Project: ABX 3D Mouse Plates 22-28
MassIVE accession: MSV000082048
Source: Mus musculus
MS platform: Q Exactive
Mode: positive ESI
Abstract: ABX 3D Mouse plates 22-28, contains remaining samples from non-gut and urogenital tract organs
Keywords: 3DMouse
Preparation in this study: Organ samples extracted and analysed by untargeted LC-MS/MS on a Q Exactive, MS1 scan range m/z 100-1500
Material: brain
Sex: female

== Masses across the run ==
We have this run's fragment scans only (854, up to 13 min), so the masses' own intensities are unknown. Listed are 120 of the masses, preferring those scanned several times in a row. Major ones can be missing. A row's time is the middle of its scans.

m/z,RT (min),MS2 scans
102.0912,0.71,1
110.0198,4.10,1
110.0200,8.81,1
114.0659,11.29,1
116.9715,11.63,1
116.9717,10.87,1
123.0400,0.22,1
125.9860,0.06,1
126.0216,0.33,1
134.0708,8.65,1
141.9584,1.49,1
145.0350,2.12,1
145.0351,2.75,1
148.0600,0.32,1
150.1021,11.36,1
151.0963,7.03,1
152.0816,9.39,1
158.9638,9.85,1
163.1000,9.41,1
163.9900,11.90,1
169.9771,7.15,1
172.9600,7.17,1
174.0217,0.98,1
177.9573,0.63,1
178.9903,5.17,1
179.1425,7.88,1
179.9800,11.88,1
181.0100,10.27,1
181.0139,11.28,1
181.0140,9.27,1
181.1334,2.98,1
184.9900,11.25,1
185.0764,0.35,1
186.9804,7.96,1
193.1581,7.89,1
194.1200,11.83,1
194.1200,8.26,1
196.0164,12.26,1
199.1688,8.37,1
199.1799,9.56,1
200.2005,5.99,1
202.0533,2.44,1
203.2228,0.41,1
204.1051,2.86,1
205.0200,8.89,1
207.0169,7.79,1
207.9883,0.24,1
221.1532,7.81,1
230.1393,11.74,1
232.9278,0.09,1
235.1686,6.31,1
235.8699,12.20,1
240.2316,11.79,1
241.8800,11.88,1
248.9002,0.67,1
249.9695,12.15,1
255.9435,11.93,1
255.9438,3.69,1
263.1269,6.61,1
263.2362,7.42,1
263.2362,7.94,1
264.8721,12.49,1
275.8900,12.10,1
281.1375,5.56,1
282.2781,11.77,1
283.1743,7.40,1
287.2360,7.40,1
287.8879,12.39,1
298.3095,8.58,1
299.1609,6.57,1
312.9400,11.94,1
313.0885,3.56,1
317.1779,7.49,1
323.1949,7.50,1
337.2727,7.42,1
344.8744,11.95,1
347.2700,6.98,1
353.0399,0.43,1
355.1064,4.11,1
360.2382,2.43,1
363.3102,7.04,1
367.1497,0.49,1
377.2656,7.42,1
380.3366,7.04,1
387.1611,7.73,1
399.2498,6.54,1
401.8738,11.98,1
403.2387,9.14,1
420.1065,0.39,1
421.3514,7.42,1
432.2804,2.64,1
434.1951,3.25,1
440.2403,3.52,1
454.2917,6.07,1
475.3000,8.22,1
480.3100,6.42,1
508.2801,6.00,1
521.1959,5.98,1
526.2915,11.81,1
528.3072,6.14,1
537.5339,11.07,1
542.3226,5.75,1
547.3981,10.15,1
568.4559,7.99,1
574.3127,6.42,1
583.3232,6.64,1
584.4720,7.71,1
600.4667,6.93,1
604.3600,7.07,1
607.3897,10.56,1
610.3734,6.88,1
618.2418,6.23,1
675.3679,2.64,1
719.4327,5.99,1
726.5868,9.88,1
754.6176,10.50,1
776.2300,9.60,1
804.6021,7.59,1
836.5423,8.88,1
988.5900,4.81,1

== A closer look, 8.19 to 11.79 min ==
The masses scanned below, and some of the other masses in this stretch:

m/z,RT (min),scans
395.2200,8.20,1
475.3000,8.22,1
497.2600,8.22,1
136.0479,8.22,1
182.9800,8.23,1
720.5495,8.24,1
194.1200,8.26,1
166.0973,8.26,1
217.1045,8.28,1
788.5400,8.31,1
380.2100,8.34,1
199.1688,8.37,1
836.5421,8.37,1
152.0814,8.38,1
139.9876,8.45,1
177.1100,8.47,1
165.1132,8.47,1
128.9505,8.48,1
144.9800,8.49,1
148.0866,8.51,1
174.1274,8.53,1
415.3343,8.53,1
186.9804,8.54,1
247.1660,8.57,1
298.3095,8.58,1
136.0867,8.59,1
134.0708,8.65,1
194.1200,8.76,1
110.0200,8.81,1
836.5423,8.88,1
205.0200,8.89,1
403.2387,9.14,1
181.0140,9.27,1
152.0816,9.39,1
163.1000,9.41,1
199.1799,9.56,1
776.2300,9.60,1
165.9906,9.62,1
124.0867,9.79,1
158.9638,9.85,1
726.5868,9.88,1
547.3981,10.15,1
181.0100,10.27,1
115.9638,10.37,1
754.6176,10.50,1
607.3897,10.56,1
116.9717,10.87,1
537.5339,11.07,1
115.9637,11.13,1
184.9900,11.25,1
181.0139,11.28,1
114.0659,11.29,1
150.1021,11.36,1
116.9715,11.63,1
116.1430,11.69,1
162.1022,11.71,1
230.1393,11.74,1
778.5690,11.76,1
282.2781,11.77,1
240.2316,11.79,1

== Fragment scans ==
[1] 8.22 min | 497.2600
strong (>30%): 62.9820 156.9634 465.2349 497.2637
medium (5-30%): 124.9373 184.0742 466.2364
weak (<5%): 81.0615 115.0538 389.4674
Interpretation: Neutral losses: CH4O to 465.2349. By mass alone: 115.0538 C9H7+. No confident formula. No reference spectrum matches.

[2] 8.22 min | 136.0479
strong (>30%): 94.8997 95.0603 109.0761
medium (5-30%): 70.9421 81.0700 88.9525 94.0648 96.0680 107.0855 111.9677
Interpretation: By mass alone: 81.0700 C6H9+. No confident formula. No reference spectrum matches.

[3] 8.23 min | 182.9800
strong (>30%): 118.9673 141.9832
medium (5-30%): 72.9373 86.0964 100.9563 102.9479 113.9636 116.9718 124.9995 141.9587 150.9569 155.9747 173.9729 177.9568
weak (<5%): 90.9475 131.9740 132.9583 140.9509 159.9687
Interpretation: Reads as inorganic or metal-containing ion.

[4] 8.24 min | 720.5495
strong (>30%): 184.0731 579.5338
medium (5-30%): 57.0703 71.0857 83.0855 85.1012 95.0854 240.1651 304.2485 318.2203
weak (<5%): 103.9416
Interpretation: Ion formula probably C39H79NO8P+. This ion alone may not settle the call.
Peaks:
- 57.0703: C4H9+
- 71.0857: C5H11+
- 83.0855: C6H11+
- 85.1012: C6H13+
- 95.0854: C7H11+
- 184.0731: C5H15NO4P+
- 304.2485: C16H34NO4+
- 318.2203: C23H28N+
- 579.5338: C37H71O4+ loss of C2H8NO4P

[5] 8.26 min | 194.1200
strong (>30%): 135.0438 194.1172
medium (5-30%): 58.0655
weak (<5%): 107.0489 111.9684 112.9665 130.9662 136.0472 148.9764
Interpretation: Ion C11H16NO2+, likely [M+H]+ of C11H15NO2; structure open.
Structure candidates for C11H15NO2 [M+H]+, most likely first:
- Butyl 4-aminobenzoate, CCCCOC(=O)c1ccc(N)cc1, p=0.36
- pentyl pyridine-4-carboxylate, CCCCCOC(=O)c1ccncc1, p=0.04
- not listed, p=0.60
Peaks:
- 58.0655: C3H8N+ loss of C8H8O2
- 135.0438: C8H7O2+ loss of C3H9N
- 194.1172: C11H16NO2+ (precursor)

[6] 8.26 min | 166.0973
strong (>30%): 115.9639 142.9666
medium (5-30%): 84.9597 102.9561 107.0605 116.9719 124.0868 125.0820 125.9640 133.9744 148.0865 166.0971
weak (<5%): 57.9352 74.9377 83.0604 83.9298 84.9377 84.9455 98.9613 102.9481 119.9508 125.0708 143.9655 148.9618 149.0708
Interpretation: Ion formula probably C8H12N3O+. This scan alone may not settle the call. Much of the strong signal is not assigned to this ion.

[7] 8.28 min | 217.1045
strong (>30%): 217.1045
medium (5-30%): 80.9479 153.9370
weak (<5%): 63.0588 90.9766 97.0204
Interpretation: Reads as inorganic or metal-containing ion. This scan alone may not settle the call.

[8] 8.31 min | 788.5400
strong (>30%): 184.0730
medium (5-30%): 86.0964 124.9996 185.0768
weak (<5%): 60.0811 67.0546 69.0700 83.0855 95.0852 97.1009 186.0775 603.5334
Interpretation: Likely the lipid PS 36:2 (C42H78NO10P, [M+H]+).
Peaks:
- 86.0964: C5H12N+
- 95.0852: C7H11+
- 124.9996: C2H6O4P+
- 184.0730: C5H15NO4P+
- 603.5334: C39H71O4+ loss of C3H8NO6P

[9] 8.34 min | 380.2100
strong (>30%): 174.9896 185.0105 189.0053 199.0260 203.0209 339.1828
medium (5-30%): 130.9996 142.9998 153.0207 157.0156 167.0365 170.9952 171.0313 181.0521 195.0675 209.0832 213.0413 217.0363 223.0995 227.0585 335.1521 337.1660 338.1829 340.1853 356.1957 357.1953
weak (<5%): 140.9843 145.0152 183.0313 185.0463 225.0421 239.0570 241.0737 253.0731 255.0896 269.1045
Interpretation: Reads as metal adduct ion.

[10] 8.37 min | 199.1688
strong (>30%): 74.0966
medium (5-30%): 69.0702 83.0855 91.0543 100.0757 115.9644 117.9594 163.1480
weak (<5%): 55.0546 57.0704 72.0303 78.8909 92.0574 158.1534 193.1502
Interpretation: Ion C12H23O2+, likely [M+H]+ of C12H22O2; structure open. Much of the strong signal is not assigned to this ion.

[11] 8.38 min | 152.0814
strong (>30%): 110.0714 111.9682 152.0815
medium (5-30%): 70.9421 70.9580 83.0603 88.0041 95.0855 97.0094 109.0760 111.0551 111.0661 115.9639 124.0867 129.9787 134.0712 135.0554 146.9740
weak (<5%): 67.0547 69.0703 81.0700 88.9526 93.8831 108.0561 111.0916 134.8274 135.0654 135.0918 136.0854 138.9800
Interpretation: Ion formula probably C7H10N3O+.

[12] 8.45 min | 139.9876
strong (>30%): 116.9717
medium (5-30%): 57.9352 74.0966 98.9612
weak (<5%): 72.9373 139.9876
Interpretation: Likely nickel adduct ion: NiC4H6N2+.

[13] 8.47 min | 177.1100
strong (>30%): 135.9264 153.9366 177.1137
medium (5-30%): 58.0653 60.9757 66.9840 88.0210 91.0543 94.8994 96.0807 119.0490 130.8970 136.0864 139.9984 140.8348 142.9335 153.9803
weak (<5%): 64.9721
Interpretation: By mass alone: 96.0807 C6H10N+, 58.0653 C3H8N+. No confident formula. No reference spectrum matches.

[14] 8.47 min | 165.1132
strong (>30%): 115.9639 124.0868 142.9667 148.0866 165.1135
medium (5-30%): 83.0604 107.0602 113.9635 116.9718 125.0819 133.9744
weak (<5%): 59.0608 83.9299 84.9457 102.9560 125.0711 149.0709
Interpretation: Ion formula probably C8H13N4+. Much of the strong signal is not assigned to this ion.

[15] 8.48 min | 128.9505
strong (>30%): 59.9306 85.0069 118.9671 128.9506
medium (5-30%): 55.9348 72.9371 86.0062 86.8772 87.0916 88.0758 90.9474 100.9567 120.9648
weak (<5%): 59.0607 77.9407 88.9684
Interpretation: Reads as inorganic or metal-containing ion.

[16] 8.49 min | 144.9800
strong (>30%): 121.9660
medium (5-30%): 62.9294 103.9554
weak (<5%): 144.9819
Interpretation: Reads as inorganic or metal-containing ion. This scan alone may not settle the call.

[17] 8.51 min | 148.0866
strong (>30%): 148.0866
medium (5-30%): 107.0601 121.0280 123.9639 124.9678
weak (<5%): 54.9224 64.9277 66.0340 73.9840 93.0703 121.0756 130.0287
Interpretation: Ion formula probably C8H10N3+.

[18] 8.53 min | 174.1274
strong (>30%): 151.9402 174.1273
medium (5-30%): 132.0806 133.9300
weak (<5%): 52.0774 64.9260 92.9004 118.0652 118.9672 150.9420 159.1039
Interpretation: The ion is C12H16N+.

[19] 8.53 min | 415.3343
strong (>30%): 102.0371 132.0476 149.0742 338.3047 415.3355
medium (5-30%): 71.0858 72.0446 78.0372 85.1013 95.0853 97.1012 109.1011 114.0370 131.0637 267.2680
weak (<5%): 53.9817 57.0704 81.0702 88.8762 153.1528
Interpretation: Ion formula probably C23H47N2O2S+.
Structure candidates for C23H46N2O2S [M+H]+, most likely first:
- CCCCCCCCCCCCCCCCCC(=O)NCCC(=O)NCCS (in silico), p=0.13
- not listed, p=0.87
Peaks:
- 57.0704: C4H9+
- 71.0858: C5H11+
- 72.0446: C3H6NO+
- 78.0372: C2H8NS+
- 85.1013: C6H13+
- 95.0853: C7H11+
- 97.1012: C7H13+
- 102.0371: C4H8NS+
- 109.1011: C8H13+
- 114.0370: C5H8NS+
- 131.0637: C5H11N2S+
- 132.0476: C5H10NOS+
- 149.0742: C5H13N2OS+
- 267.2680: C18H35O+ loss of C5H12N2OS
- 338.3047: C21H40NO2+ loss of C2H7NS
- 415.3355: C23H47N2O2S+ (precursor)

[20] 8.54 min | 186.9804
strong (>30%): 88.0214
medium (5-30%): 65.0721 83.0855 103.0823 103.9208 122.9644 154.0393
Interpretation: Reads as inorganic or metal-containing ion. This scan alone may not settle the call.

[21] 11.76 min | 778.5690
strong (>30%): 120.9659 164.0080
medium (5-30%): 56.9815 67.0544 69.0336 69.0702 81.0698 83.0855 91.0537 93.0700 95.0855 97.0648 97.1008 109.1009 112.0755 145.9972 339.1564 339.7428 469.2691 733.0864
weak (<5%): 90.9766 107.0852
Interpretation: Ion formula probably C45H81NO7P+. This scan alone may not settle the call.

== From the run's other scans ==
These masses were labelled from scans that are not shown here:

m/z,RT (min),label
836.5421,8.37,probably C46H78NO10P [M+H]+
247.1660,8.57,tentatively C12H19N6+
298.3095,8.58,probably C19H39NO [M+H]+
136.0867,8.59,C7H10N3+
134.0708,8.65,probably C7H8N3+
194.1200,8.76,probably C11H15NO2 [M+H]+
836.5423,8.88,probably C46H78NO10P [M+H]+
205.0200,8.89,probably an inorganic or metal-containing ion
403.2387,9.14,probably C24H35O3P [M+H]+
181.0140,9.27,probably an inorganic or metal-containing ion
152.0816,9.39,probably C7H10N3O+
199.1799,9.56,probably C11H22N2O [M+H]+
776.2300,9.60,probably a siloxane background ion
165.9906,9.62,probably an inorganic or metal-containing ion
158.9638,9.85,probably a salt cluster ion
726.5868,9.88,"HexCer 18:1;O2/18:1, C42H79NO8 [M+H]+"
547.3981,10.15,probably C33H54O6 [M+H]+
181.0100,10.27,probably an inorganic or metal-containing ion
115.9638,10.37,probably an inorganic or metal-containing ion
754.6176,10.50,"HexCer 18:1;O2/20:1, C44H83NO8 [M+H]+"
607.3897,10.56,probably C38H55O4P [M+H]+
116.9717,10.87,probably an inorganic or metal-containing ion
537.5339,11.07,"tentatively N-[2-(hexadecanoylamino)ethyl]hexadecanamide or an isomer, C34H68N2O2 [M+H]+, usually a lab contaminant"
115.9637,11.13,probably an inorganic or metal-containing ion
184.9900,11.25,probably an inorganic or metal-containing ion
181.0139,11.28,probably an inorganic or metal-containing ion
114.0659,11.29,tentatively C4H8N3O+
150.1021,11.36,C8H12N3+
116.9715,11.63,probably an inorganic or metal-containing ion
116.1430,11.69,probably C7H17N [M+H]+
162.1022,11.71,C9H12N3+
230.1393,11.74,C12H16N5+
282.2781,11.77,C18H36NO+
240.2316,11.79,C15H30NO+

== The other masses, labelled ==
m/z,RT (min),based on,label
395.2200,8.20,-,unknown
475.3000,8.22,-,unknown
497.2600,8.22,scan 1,unknown
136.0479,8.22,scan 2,unknown
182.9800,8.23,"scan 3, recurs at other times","probably an inorganic or metal-containing ion (perhaps background, or a peak's tail)"
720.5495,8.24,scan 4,tentatively C39H79NO8P+
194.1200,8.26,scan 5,probably C11H15NO2 [M+H]+
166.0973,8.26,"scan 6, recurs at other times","tentatively C8H12N3O+ (the spectrum may be mixed) (perhaps background, or a peak's tail)"
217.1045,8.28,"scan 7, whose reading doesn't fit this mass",unknown
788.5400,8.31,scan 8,"likely PS 36:2, C42H78NO10P [M+H]+"
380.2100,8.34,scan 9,probably a metal adduct ion
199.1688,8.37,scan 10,probably C12H22O2 [M+H]+ (the spectrum may be mixed)
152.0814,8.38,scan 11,tentatively C7H10N3O+
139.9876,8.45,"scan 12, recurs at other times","probably a nickel adduct ion (perhaps background, or a peak's tail)"
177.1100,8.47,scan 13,unknown
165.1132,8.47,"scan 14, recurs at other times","tentatively C8H13N4+ (the spectrum may be mixed) (perhaps background, or a peak's tail)"
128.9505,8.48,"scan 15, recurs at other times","probably an inorganic or metal-containing ion (perhaps background, or a peak's tail)"
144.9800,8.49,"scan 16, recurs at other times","probably an inorganic or metal-containing ion (perhaps background, or a peak's tail)"
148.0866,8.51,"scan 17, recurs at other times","tentatively C8H10N3+ (perhaps background, or a peak's tail)"
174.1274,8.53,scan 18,probably C12H16N+
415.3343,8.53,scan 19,tentatively C23H47N2O2S+
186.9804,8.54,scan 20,probably an inorganic or metal-containing ion
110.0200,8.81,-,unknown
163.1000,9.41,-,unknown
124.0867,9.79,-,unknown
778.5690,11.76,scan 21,tentatively C45H81NO7P+